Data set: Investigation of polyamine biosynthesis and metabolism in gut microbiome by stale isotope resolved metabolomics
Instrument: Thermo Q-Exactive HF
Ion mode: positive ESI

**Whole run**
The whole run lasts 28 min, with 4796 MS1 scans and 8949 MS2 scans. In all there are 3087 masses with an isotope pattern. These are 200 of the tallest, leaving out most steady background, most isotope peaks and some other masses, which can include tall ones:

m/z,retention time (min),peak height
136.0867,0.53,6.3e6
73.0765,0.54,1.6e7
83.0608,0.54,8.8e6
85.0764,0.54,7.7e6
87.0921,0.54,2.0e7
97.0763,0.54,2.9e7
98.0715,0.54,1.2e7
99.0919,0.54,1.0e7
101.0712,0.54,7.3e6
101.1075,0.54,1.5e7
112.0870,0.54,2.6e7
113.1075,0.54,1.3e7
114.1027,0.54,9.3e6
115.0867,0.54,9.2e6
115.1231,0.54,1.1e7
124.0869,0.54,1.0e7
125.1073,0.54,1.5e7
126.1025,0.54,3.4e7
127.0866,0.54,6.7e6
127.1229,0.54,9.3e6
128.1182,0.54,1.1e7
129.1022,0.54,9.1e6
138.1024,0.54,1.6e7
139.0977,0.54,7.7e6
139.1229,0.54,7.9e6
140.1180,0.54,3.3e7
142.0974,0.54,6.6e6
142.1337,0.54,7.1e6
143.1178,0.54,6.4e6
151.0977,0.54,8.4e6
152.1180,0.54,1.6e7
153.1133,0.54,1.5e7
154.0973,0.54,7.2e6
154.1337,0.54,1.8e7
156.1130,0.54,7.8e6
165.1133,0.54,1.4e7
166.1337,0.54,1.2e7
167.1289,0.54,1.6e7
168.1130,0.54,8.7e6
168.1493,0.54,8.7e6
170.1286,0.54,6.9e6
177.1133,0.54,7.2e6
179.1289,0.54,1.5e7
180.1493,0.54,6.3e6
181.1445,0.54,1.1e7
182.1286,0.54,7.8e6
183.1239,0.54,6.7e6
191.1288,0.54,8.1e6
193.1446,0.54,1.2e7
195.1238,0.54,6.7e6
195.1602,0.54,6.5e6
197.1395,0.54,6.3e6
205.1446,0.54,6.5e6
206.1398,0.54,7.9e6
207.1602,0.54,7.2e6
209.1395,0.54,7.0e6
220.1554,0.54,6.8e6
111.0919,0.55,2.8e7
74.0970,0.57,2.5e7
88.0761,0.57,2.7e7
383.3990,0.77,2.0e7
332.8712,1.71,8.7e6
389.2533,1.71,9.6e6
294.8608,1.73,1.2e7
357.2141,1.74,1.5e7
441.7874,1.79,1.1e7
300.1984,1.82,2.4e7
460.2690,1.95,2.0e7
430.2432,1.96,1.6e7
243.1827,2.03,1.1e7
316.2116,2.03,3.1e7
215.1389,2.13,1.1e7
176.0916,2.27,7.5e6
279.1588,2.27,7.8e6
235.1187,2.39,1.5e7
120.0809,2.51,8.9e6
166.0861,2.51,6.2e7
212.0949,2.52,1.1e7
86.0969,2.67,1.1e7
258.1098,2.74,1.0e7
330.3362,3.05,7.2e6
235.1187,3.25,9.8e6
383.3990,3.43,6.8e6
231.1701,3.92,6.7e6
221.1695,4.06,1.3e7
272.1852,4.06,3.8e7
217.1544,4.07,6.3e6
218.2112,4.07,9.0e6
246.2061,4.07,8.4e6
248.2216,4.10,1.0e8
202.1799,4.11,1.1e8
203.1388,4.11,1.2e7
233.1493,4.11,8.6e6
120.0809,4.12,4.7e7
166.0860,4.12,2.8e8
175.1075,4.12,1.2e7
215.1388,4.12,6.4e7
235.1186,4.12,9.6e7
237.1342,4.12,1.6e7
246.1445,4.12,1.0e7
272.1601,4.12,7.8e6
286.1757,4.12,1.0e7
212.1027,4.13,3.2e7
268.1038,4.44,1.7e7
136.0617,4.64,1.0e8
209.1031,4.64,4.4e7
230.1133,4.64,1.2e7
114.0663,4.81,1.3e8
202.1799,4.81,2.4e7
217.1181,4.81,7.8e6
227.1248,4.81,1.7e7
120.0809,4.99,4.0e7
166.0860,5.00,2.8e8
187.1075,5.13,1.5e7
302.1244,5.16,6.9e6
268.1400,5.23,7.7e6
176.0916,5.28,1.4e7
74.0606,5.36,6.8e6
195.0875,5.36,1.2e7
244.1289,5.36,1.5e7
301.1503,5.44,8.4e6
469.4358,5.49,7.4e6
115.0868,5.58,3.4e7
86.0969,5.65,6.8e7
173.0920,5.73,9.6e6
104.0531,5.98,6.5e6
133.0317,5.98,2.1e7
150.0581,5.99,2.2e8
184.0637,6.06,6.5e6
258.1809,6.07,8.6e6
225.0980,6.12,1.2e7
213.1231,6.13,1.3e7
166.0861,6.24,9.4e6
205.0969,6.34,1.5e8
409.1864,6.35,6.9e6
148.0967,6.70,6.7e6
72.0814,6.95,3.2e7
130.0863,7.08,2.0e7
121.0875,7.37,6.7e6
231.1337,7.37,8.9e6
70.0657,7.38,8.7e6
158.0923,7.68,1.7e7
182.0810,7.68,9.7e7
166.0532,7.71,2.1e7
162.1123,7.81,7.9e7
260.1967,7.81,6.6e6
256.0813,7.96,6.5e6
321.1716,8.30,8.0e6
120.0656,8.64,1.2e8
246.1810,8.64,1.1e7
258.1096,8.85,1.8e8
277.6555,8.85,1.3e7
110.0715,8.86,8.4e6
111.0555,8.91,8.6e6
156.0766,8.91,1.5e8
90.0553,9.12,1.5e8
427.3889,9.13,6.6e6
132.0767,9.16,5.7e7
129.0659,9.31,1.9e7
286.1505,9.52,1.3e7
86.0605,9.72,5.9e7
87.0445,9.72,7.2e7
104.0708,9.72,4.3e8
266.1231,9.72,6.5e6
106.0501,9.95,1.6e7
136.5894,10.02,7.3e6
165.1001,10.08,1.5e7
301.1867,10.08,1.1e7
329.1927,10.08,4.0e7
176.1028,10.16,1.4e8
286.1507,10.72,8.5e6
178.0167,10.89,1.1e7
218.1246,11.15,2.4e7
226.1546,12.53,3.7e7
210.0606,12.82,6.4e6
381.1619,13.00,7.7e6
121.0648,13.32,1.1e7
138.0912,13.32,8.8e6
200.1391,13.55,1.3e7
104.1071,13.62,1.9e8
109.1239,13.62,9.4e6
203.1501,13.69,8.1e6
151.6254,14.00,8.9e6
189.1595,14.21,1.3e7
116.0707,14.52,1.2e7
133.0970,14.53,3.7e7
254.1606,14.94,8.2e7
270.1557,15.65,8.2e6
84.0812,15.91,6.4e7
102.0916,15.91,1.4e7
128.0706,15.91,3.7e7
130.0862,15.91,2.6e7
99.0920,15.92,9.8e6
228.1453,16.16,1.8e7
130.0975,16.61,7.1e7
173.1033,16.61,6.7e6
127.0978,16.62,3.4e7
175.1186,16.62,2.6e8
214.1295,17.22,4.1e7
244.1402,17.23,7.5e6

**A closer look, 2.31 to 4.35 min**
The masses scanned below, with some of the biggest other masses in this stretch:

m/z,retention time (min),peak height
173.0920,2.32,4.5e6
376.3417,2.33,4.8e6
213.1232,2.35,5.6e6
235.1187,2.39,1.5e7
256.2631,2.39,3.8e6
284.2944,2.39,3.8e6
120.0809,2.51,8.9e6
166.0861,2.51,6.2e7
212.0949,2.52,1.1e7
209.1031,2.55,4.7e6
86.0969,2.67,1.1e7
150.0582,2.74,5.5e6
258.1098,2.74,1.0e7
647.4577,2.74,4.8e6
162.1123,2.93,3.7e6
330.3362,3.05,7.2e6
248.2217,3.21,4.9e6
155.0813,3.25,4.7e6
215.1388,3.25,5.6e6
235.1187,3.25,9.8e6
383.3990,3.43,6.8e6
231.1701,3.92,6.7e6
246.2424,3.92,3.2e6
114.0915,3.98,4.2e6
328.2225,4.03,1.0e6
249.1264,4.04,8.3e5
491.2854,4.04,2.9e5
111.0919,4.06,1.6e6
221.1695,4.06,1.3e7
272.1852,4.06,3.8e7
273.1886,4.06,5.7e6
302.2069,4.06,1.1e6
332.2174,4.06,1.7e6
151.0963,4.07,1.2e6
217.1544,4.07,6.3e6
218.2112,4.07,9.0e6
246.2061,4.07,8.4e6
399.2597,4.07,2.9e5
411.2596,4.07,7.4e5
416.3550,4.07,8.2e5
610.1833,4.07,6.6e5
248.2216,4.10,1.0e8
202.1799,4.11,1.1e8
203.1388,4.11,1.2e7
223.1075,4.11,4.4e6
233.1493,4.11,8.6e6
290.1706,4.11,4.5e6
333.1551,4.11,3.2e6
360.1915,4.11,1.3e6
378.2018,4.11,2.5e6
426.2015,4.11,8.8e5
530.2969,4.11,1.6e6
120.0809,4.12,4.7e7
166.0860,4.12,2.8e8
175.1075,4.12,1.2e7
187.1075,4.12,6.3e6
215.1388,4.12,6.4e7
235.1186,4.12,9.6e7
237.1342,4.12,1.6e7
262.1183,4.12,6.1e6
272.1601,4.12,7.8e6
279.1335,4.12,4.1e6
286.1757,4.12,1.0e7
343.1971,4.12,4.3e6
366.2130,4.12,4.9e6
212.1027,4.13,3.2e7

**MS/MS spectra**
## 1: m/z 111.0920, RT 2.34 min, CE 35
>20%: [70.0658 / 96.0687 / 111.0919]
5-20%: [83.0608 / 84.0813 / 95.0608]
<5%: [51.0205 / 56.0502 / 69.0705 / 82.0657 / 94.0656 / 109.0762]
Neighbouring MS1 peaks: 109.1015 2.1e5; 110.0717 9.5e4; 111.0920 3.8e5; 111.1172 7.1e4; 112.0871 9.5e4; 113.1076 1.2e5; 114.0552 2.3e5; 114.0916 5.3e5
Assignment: Ion formula C6H11N2+; adduct and structure open.
Peak formulas, by exact mass:
  56.0502 C3H6N+ (C3H5N lost)
  69.0705 C5H9+ (CH2N2 lost)
  70.0658 C4H8N+ (C2H3N lost)
  82.0657 C5H8N+ (CH3N lost)
  83.0608 C4H7N2+ (C2H4 lost)
  84.0813 C5H10N+ (HCN lost)
  94.0656 C6H8N+ (NH3 lost)
  95.0608 C5H7N2+ (CH4 lost)
  111.0919 C6H11N2+ precursor

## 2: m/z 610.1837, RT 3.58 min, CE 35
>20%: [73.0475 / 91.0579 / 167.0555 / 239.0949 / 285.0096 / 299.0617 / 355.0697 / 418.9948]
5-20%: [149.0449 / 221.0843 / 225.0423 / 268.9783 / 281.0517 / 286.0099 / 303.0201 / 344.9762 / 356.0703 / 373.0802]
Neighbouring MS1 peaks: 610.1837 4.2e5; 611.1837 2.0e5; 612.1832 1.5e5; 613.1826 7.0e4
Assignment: Likely siloxane background ion.

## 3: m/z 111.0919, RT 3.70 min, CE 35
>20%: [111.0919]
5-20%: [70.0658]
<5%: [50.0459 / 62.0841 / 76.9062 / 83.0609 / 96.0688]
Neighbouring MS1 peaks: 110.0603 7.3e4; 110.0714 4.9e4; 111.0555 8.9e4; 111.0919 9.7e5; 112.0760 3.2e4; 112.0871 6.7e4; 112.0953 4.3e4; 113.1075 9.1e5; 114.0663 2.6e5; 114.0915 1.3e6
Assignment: Ion formula C6H11N2+; adduct and structure open.
Peak formulas, by exact mass:
  70.0658 C4H8N+ (C2H3N lost)
  83.0609 C4H7N2+ (C2H4 lost)
  111.0919 C6H11N2+ precursor

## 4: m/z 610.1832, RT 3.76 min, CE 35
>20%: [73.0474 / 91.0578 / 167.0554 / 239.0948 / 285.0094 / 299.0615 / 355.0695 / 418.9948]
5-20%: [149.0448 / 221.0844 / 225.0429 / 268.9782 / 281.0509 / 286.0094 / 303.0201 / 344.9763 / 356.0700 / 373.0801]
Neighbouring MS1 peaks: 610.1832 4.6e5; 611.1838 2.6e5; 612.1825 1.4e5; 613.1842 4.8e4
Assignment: Likely siloxane background ion.

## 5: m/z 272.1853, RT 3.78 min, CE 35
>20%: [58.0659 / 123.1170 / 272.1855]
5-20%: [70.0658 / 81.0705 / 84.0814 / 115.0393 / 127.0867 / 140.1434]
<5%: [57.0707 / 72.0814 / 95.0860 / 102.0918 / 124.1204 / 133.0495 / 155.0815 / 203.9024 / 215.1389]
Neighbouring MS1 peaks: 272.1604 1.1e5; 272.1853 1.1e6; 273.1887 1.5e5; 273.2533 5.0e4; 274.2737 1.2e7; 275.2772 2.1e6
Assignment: C14H26NO4+; most likely C14H25NO4 as [M+H]+. No structure assigned. Likely class: Fatty Acyls.
Ranked candidates for C14H25NO4 [M+H]+:
  COC(=O)CCC(=O)OC1CC(C)(C)NC(C)(C)C1, p=25%
  CC1(C)CC(OC(=O)CCCC(=O)O)CC(C)(C)N1, p=23%
  CC(CC(=O)OC1CC(C)(C)NC(C)(C)C1)C(=O)O, p=4%
  none of these, p=48%
Peak formulas, by exact mass:
  58.0659 C3H8N+
  70.0658 C4H8N+
  81.0705 C6H9+
  84.0814 C5H10N+
  115.0393 C5H7O3+
  123.1170 C9H15+
  140.1434 C9H18N+
  272.1855 C14H26NO4+ precursor

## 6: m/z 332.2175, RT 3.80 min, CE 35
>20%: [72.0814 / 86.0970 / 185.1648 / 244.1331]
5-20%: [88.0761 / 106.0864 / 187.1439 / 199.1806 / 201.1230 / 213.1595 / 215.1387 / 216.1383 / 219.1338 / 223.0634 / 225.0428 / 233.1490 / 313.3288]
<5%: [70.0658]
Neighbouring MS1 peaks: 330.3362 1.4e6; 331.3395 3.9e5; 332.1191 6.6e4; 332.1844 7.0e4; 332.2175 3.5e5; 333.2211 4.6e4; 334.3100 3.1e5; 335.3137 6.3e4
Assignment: C15H30N3O5+; most likely C15H29N3O5 as [M+H]+. No structure assigned.
Peak formulas, by exact mass:
  70.0658 C4H8N+
  72.0814 C4H10N+
  86.0970 C5H12N+
  88.0761 C4H10NO+
  106.0864 C4H12NO2+
  185.1648 C10H21N2O+
  187.1439 C9H19N2O2+
  199.1806 C11H23N2O+
  201.1230 C9H17N2O3+
  213.1595 C11H21N2O2+
  215.1387 C10H19N2O3+
  216.1383 C14H18NO+
  219.1338 C9H19N2O4+

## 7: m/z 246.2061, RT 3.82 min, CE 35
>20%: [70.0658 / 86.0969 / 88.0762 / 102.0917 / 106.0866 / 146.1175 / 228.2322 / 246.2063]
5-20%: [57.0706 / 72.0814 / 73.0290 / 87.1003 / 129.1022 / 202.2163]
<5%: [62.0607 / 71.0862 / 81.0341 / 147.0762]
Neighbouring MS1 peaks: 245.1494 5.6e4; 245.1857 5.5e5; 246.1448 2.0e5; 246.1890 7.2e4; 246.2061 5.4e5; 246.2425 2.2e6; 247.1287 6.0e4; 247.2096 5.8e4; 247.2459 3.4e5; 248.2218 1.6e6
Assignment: Ion formula probably C13H28NO3+. The spectrum may be mixed.
Peak formulas, by exact mass:
  57.0706 C4H9+
  62.0607 C2H8NO+
  70.0658 C4H8N+
  71.0862 C5H11+
  72.0814 C4H10N+
  73.0290 C3H5O2+
  81.0341 C5H5O+
  86.0969 C5H12N+
  88.0762 C4H10NO+
  102.0917 C5H12NO+
  106.0866 C4H12NO2+
  146.1175 C7H16NO2+
  202.2163 C12H28NO+ (CO2 lost)
  246.2063 C13H28NO3+ precursor

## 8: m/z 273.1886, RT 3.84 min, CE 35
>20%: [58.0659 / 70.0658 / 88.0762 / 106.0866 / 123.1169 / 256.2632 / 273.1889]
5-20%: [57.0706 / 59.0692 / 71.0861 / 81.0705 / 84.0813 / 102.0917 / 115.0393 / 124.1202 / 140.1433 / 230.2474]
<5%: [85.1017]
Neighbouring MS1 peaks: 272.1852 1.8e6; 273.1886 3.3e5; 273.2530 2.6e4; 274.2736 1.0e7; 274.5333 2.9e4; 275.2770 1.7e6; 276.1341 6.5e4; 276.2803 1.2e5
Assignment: C14H26NO4+; most likely C14H25NO4 as [M+H]+. No structure assigned. What was isolated is the M+1 isotope of that ion.

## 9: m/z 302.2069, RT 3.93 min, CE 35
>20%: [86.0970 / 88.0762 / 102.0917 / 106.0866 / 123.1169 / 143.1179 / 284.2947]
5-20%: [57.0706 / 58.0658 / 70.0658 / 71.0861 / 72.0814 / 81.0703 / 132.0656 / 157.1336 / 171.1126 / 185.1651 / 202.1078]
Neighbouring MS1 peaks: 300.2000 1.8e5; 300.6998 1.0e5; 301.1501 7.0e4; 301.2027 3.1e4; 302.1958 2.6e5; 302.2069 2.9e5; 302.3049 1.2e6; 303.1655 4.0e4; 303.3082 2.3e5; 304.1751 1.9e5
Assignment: C14H28N3O4+; most likely C14H27N3O4 as [M+H]+. No structure assigned. A better scan would help confirm this. The spectrum may be mixed.
Peak formulas, by exact mass:
  57.0706 C4H9+
  58.0658 C3H8N+
  70.0658 C4H8N+
  71.0861 C5H11+
  72.0814 C4H10N+
  81.0703 C6H9+
  86.0970 C5H12N+
  88.0762 C4H10NO+
  102.0917 C5H12NO+
  106.0866 C4H12NO2+
  123.1169 C9H15+
  132.0656 C5H10NO3+
  143.1179 C7H15N2O+
  157.1336 C8H17N2O+
  171.1126 C8H15N2O2+
  185.1651 C10H21N2O+
  202.1078 C9H16NO4+

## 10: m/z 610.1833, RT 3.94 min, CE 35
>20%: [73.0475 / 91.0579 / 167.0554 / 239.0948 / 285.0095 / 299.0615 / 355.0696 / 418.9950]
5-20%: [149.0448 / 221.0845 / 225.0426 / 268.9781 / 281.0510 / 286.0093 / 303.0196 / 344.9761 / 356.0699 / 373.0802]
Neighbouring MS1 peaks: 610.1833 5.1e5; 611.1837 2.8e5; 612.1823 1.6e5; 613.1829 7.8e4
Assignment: Likely siloxane background ion.

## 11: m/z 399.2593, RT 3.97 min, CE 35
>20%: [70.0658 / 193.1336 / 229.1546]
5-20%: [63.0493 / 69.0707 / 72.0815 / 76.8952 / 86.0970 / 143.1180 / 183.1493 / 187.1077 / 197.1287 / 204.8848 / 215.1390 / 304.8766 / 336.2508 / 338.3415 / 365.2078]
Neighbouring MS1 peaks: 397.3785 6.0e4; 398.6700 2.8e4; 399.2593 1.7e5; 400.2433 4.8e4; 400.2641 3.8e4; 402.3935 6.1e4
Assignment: Tentatively CCC(C)C(NC(=O)C1CCCN1C(=O)C(NC(=O)C(C)N)C(C)C)C(=O)O or a related isomer (C19H34N4O5, [M+H]+).
Ranked candidates for C19H34N4O5 [M+H]+:
  CCC(C)C(NC(=O)C1CCCN1C(=O)C(NC(=O)C(C)N)C(C)C)C(=O)O, p=36%
  CC(C)CC(NC(=O)C1CCCN1C(=O)C(NC(=O)C(C)N)C(C)C)C(=O)O (in silico), p=3%
  none of these, p=61%
Peak formulas, by exact mass:
  69.0707 C5H9+
  70.0658 C4H8N+
  72.0815 C4H10N+
  86.0970 C5H12N+
  143.1180 C7H15N2O+
  183.1493 C10H19N2O+
  187.1077 C8H15N2O3+
  193.1336 C11H17N2O+
  197.1287 C10H17N2O2+
  215.1390 C10H19N2O3+
  229.1546 C11H21N2O3+

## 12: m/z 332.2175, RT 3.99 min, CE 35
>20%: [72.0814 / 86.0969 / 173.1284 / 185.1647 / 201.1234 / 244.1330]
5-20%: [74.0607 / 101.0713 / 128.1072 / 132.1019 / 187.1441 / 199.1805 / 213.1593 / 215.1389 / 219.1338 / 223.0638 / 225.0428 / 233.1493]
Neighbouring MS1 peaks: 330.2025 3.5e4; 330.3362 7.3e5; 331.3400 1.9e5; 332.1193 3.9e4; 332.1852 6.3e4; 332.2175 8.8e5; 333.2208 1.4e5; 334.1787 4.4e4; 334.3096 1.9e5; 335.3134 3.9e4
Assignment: C15H30N3O5+; most likely C15H29N3O5 as [M+H]+. No structure assigned.
Ranked candidates for C15H29N3O5 [M+H]+:
  Thr-Val-Leu, CC(C)CC(NC(=O)C(NC(=O)C(N)C(C)O)C(C)C)C(=O)O, p=20%
  Thr-Val-Ile, CCC(C)C(NC(=O)C(NC(=O)C(N)C(C)O)C(C)C)C(=O)O, p=14%
  none of these, p=66%
Peak formulas, by exact mass:
  72.0814 C4H10N+
  74.0607 C3H8NO+
  86.0969 C5H12N+
  101.0713 C4H9N2O+
  128.1072 C7H14NO+
  132.1019 C6H14NO2+
  173.1284 C8H17N2O2+
  185.1647 C10H21N2O+
  187.1441 C9H19N2O2+
  199.1805 C11H23N2O+
  201.1234 C9H17N2O3+
  213.1593 C11H21N2O2+
  215.1389 C10H19N2O3+
  219.1338 C9H19N2O4+
  233.1493 C10H21N2O4+ (C5H9NO lost)

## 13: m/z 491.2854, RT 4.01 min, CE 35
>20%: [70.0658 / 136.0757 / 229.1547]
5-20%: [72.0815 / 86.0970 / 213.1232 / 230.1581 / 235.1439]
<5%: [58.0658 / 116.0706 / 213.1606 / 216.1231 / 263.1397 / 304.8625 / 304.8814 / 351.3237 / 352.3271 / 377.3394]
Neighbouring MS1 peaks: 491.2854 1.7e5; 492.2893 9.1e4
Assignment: C25H39N4O6+; most likely C25H38N4O6 as [M+H]+. No structure assigned.
Ranked candidates for C25H38N4O6 [M+H]+:
  tyrosyl-l-valyl-l-prolyl-l-leucine, CC(C)CC(NC(=O)C1CCCN1C(=O)C(NC(=O)C(N)Cc1ccc(O)cc1)C(C)C)C(=O)O, p=18%
  CCC(C)C(NC(=O)C1CCCN1C(=O)C(NC(=O)C(N)Cc1ccc(O)cc1)C(C)C)C(=O)O (in silico), p=3%
  none of these, p=79%
Peak formulas, by exact mass:
  70.0658 C4H8N+
  72.0815 C4H10N+
  86.0970 C5H12N+
  116.0706 C5H10NO2+
  136.0757 C8H10NO+
  213.1232 C10H17N2O3+
  216.1231 C10H18NO4+
  229.1547 C11H21N2O3+
  235.1439 C13H19N2O2+

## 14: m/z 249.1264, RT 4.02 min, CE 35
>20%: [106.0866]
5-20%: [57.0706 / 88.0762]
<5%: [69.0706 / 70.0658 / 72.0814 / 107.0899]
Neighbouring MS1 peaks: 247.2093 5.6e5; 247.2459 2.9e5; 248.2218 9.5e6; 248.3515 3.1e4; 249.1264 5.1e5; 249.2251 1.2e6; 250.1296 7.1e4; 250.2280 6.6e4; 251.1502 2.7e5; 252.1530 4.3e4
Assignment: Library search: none. Candidate ion formulas, none certain: C10H21N2O3S+, score 0.83. If right, neutral C10H20N2O3S, [M+H]+. If C10H21N2O3S+: assigned product ions: 106.0866 C4H12NO2+, 88.0762 C4H10NO+, 57.0706 C4H9+. The spectrum may be mixed.

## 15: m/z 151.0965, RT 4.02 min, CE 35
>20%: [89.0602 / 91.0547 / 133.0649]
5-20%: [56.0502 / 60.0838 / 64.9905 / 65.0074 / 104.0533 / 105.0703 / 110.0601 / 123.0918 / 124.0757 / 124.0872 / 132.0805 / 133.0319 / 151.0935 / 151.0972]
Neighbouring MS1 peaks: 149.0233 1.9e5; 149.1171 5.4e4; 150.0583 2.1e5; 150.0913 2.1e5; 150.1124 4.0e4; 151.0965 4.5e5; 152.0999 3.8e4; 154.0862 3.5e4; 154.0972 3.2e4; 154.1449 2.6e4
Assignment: C6H15O4+; most likely C6H14O4 as [M+H]+. No structure assigned.

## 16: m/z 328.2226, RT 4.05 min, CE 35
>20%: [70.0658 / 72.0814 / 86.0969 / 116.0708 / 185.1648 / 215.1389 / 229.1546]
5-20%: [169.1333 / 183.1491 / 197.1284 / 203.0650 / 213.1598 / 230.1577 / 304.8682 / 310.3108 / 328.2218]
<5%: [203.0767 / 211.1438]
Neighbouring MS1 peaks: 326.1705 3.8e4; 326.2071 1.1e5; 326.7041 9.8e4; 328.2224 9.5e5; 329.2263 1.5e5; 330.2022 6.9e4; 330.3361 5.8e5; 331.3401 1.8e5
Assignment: C16H30N3O4+; most likely C16H29N3O4 as [M+H]+. No structure assigned.
Ranked candidates for C16H29N3O4 [M+H]+:
  Ile-Val-Pro, CCC(C)C(N)C(=O)NC(C(=O)N1CCCC1C(=O)O)C(C)C, p=14%
  Leu-Val-Pro, CC(C)CC(N)C(=O)NC(C(=O)N1CCCC1C(=O)O)C(C)C, p=6%
  Val-Ile-Pro, CCC(C)C(NC(=O)C(N)C(C)C)C(=O)N1CCCC1C(=O)O, p=6%
  none of these, p=74%
Peak formulas, by exact mass:
  70.0658 C4H8N+
  72.0814 C4H10N+
  86.0969 C5H12N+
  116.0708 C5H10NO2+
  169.1333 C9H17N2O+
  183.1491 C10H19N2O+
  185.1648 C10H21N2O+
  197.1284 C10H17N2O2+
  211.1438 C11H19N2O2+
  213.1598 C11H21N2O2+
  215.1389 C10H19N2O3+
  229.1546 C11H21N2O3+ (C5H9NO lost)
  328.2218 C16H30N3O4+ precursor

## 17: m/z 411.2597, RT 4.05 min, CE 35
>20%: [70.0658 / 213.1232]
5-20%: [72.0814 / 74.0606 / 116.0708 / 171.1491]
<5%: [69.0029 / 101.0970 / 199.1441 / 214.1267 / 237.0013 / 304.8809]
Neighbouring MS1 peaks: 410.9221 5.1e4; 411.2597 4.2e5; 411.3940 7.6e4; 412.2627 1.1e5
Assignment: Tentatively CC(C)C(N)C(=O)NC(C(=O)N1CCCC1C(=O)N1CCCC1C(=O)O)C(C)C or a related isomer (C20H34N4O5, [M+H]+).
Peak formulas, by exact mass:
  70.0658 C4H8N+
  72.0814 C4H10N+
  74.0606 C3H8NO+
  116.0708 C5H10NO2+
  171.1491 C9H19N2O+
  213.1232 C10H17N2O3+

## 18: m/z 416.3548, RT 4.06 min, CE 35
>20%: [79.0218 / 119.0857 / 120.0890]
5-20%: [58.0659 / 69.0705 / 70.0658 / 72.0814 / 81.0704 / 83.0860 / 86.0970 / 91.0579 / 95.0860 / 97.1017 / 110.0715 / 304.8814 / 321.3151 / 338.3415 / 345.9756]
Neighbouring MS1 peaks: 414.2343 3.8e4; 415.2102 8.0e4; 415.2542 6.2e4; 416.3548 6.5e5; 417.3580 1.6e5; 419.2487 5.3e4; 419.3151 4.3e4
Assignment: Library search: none. Candidate ion formulas, none certain: C24H50NO2S+, score 0.09. Low-mass fragments fit 119.0857 C9H11+, 110.0715 C5H8N3+, 97.1017 C7H13+, 95.0860 C7H11+, 86.0970 C5H12N+, 83.0860 C6H11+, 81.0704 C6H9+, 72.0814 C4H10N+, 70.0658 C4H8N+, 69.0705 C5H9+, 58.0659 C3H8N+.

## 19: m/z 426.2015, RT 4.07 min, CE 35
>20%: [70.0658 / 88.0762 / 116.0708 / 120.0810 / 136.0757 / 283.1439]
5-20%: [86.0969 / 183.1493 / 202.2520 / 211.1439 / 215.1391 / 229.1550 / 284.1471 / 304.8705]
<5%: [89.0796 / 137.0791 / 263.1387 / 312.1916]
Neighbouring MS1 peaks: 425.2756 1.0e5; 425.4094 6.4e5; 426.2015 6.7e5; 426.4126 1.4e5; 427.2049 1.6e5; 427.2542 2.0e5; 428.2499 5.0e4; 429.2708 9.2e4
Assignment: Likely Phe-Tyr-Pro, NC(Cc1ccccc1)C(=O)NC(Cc1ccc(O)cc1)C(=O)N1CCCC1C(=O)O or a close isomer (C23H27N3O5, [M+H]+). The spectrum may be mixed.
Peak formulas, by exact mass:
  70.0658 C4H8N+
  86.0969 C5H12N+
  88.0762 C4H10NO+
  116.0708 C5H10NO2+
  120.0810 C8H10N+
  136.0757 C8H10NO+
  183.1493 C10H19N2O+
  211.1439 C11H19N2O2+
  215.1391 C10H19N2O3+
  229.1550 C11H21N2O3+
  263.1387 C14H19N2O3+
  283.1439 C17H19N2O2+

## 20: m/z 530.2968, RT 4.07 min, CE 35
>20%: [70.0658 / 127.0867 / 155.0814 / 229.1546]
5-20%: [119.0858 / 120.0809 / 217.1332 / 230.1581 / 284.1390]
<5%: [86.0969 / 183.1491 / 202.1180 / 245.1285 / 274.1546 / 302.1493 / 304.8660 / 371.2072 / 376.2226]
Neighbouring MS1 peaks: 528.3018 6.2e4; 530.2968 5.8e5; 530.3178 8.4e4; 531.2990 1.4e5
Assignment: Tentatively CCC(C)C(NC(=O)C1CCCN1C(=O)C(Cc1ccccc1)NC(=O)C1CCCN1C(=O)CN)C(=O)O or a related isomer (C27H39N5O6, [M+H]+).
Ranked candidates for C27H39N5O6 [M+H]+:
  CCC(C)C(NC(=O)C1CCCN1C(=O)C(Cc1ccccc1)NC(=O)C1CCCN1C(=O)CN)C(=O)O, p=38%
  CC(C)CC(NC(=O)C1CCCN1C(=O)C(Cc1ccccc1)NC(=O)C1CCCN1C(=O)CN)C(=O)O, p=21%
  none of these, p=41%
Peak formulas, by exact mass:
  70.0658 C4H8N+
  119.0858 C9H11+
  120.0809 C8H10N+
  127.0867 C6H11N2O+
  155.0814 C7H11N2O2+
  217.1332 C13H17N2O+
  229.1546 C11H21N2O3+
  245.1285 C14H17N2O2+
  284.1390 C16H18N3O2+

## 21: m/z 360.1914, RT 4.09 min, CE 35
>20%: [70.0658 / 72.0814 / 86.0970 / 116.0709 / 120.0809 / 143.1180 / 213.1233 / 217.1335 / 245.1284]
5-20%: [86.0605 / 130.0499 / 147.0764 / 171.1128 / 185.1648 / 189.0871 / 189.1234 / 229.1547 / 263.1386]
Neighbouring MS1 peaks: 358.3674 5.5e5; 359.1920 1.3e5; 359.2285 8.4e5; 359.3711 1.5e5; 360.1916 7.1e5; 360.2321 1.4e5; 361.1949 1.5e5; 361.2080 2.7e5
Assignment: C19H26N3O4+; most likely C19H25N3O4 as [M+H]+. No structure assigned.
Ranked candidates for C19H25N3O4 [M+H]+:
  Pro-Phe-Pro, O=C(NC(Cc1ccccc1)C(=O)N1CCCC1C(=O)O)C1CCCN1, p=49%
  Phe-Pro-Pro, NC(Cc1ccccc1)C(=O)N1CCCC1C(=O)N1CCCC1C(=O)O, p=6%
  none of these, p=45%
Peak formulas, by exact mass:
  70.0658 C4H8N+
  72.0814 C4H10N+
  86.0605 C4H8NO+
  86.0970 C5H12N+
  116.0709 C5H10NO2+
  120.0809 C8H10N+
  130.0499 C5H8NO3+
  143.1180 C7H15N2O+
  147.0764 C5H11N2O3+
  171.1128 C8H15N2O2+
  185.1648 C10H21N2O+
  189.0871 C7H13N2O4+
  189.1234 C8H17N2O3+
  213.1233 C10H17N2O3+
  217.1335 C13H17N2O+
  229.1547 C11H21N2O3+
  245.1284 C14H17N2O2+
  263.1386 C14H19N2O3+ (C5H7NO lost)

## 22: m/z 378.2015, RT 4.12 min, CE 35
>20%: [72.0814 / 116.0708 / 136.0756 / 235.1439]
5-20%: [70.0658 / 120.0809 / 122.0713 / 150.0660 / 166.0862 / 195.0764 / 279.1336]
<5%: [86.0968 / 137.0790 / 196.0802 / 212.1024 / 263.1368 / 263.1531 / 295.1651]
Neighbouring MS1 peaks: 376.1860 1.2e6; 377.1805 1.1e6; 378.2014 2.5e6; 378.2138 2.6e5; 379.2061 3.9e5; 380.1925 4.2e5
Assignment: C19H28N3O5+; most likely C19H27N3O5 as [M+H]+. No structure assigned. Likely class: Carboxylic acids and derivatives.
Ranked candidates for C19H27N3O5 [M+H]+:
  Val-Tyr-Pro, CC(C)C(N)C(=O)NC(Cc1ccc(O)cc1)C(=O)N1CCCC1C(=O)O, p=27%
  Tyr-Val-Pro, CC(C)C(NC(=O)C(N)Cc1ccc(O)cc1)C(=O)N1CCCC1C(=O)O, p=20%
  none of these, p=53%
Peak formulas, by exact mass:
  70.0658 C4H8N+
  72.0814 C4H10N+
  86.0968 C5H12N+
  116.0708 C5H10NO2+
  120.0809 C8H10N+
  122.0713 C6H8N3+
  136.0756 C8H10NO+
  150.0660 C7H8N3O+
  166.0862 C9H12NO2+
  195.0764 C9H11N2O3+
  235.1439 C13H19N2O2+
  279.1336 C14H19N2O4+ (C5H9NO lost)
  295.1651 C15H23N2O4+ (C4H5NO lost)

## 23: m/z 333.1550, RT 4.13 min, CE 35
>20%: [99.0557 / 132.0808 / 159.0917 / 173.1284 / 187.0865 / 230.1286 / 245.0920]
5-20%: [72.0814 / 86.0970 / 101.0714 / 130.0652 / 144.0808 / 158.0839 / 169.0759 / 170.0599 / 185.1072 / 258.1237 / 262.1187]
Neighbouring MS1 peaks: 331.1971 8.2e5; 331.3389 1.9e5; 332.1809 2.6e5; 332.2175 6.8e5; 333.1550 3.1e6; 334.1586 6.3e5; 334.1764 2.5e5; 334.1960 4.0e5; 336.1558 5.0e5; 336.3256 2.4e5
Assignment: Likely CC(N)C(=O)NC(Cc1c[nH]c2ccccc12)C(=O)NCC(=O)O or a close isomer (C16H20N4O4, [M+H]+).
Peak formulas, by exact mass:
  72.0814 C4H10N+
  86.0970 C5H12N+
  99.0557 C4H7N2O+
  101.0714 C4H9N2O+
  130.0652 C9H8N+
  132.0808 C9H10N+
  144.0808 C10H10N+
  158.0839 C10H10N2+•
  159.0917 C10H11N2+
  169.0759 C11H9N2+
  170.0599 C11H8NO+
  173.1284 C8H17N2O2+
  185.1072 C12H13N2+
  187.0865 C11H11N2O+
  230.1286 C13H16N3O+
  245.0920 C13H13N2O3+ (C3H8N2O lost)
  258.1237 C14H16N3O2+ (C2H5NO2 lost)
  262.1187 C13H16N3O3+ (C3H5NO lost)

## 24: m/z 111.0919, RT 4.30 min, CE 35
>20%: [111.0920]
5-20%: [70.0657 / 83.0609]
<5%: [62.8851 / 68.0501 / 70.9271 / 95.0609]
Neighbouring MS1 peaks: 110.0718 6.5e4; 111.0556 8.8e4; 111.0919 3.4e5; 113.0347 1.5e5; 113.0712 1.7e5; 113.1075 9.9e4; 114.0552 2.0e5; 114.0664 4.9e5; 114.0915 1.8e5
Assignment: Ion formula C6H11N2+; adduct and structure open.
Peak formulas, by exact mass:
  68.0501 C4H6N+ (C2H5N lost)
  70.0657 C4H8N+ (C2H3N lost)
  83.0609 C4H7N2+ (C2H4 lost)
  95.0609 C5H7N2+ (CH4 lost)
  111.0920 C6H11N2+ precursor

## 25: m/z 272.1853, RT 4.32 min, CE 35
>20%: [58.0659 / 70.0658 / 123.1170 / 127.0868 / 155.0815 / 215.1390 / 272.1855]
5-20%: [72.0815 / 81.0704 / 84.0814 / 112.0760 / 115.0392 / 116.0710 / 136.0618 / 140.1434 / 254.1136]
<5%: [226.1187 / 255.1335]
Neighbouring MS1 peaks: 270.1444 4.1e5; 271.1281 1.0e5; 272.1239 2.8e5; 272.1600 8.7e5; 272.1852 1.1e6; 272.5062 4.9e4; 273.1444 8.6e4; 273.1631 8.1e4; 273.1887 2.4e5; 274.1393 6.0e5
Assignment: C14H26NO4+; most likely C14H25NO4 as [M+H]+. No structure assigned.
Ranked candidates for C14H25NO4 [M+H]+:
  CC1(C)CC(OC(=O)CCCC(=O)O)CC(C)(C)N1, p=41%
  COC(=O)CCC(=O)OC1CC(C)(C)NC(C)(C)C1, p=22%
  CC(CC(=O)OC1CC(C)(C)NC(C)(C)C1)C(=O)O, p=6%
  none of these, p=31%
Peak formulas, by exact mass:
  58.0659 C3H8N+
  70.0658 C4H8N+
  72.0815 C4H10N+
  81.0704 C6H9+
  84.0814 C5H10N+
  112.0760 C6H10NO+
  115.0392 C5H7O3+
  116.0710 C5H10NO2+
  123.1170 C9H15+
  136.0618 C4H10NO4+
  140.1434 C9H18N+
  272.1855 C14H26NO4+ precursor

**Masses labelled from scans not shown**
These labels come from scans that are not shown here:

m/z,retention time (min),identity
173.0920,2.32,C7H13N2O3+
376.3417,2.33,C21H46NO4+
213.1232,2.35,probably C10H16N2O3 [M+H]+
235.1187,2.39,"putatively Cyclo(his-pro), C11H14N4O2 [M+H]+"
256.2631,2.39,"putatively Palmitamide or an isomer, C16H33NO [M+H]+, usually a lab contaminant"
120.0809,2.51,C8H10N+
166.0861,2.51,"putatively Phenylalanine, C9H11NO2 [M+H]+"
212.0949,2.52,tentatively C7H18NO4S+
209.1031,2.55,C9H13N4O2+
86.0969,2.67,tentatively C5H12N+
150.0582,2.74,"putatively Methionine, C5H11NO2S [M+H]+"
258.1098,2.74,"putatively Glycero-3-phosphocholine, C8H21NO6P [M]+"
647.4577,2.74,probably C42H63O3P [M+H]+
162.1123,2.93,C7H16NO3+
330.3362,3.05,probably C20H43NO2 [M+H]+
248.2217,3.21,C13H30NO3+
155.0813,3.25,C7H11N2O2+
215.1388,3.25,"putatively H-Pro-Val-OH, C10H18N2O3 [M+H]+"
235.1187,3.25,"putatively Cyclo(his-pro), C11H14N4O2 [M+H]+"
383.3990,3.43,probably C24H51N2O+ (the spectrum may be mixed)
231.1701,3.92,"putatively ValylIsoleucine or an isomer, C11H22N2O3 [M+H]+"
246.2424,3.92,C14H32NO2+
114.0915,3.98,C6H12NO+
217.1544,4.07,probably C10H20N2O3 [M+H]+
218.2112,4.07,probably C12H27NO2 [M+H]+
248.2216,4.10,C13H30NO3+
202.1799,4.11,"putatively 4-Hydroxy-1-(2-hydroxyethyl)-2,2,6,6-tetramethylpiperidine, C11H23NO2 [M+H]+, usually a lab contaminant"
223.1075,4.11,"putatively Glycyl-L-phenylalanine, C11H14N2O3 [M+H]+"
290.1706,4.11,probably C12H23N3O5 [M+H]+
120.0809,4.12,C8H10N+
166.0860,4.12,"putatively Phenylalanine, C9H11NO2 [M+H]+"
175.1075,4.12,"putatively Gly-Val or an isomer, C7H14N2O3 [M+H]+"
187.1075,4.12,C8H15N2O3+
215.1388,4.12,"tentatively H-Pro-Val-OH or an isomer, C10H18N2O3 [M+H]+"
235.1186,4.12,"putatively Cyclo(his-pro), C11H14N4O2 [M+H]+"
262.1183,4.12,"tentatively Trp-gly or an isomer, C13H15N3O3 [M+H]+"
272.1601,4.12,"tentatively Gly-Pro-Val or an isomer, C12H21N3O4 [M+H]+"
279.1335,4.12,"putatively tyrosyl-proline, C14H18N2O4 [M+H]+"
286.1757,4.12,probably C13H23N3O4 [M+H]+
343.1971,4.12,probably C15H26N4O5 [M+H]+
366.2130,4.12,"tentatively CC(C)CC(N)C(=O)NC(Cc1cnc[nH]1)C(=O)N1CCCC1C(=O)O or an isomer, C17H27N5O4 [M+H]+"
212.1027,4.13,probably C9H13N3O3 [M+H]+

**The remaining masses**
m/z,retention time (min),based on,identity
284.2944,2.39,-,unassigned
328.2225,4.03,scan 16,probably C16H29N3O4 [M+H]+
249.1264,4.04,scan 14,unassigned
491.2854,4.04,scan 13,probably C25H38N4O6 [M+H]+
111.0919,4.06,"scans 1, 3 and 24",C6H11N2+
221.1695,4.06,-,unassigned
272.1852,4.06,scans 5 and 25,probably C14H25NO4 [M+H]+
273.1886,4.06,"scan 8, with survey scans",probably an isotope peak of 272.1852
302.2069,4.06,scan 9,probably C14H27N3O4 [M+H]+ (the spectrum may be mixed)
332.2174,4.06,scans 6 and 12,probably C15H29N3O5 [M+H]+
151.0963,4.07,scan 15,probably C6H14O4 [M+H]+
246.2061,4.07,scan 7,tentatively C13H28NO3+ (the spectrum may be mixed)
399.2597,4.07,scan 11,"tentatively CCC(C)C(NC(=O)C1CCCN1C(=O)C(NC(=O)C(C)N)C(C)C)C(=O)O or an isomer, C19H34N4O5 [M+H]+"
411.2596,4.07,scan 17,"tentatively CC(C)C(N)C(=O)NC(C(=O)N1CCCC1C(=O)N1CCCC1C(=O)O)C(C)C or an isomer, C20H34N4O5 [M+H]+"
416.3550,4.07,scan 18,unassigned
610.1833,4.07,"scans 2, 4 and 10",probably a siloxane background ion
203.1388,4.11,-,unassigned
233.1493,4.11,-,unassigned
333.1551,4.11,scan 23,"likely CC(N)C(=O)NC(Cc1c[nH]c2ccccc12)C(=O)NCC(=O)O or an isomer, C16H20N4O4 [M+H]+"
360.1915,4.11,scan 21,probably C19H25N3O4 [M+H]+
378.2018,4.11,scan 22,probably C19H27N3O5 [M+H]+
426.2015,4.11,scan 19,"likely Phe-Tyr-Pro or an isomer, C23H27N3O5 [M+H]+ (the spectrum may be mixed)"
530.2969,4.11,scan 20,"tentatively CCC(C)C(NC(=O)C1CCCN1C(=O)C(Cc1ccccc1)NC(=O)C1CCCN1C(=O)CN)C(=O)O or an isomer, C27H39N5O6 [M+H]+"
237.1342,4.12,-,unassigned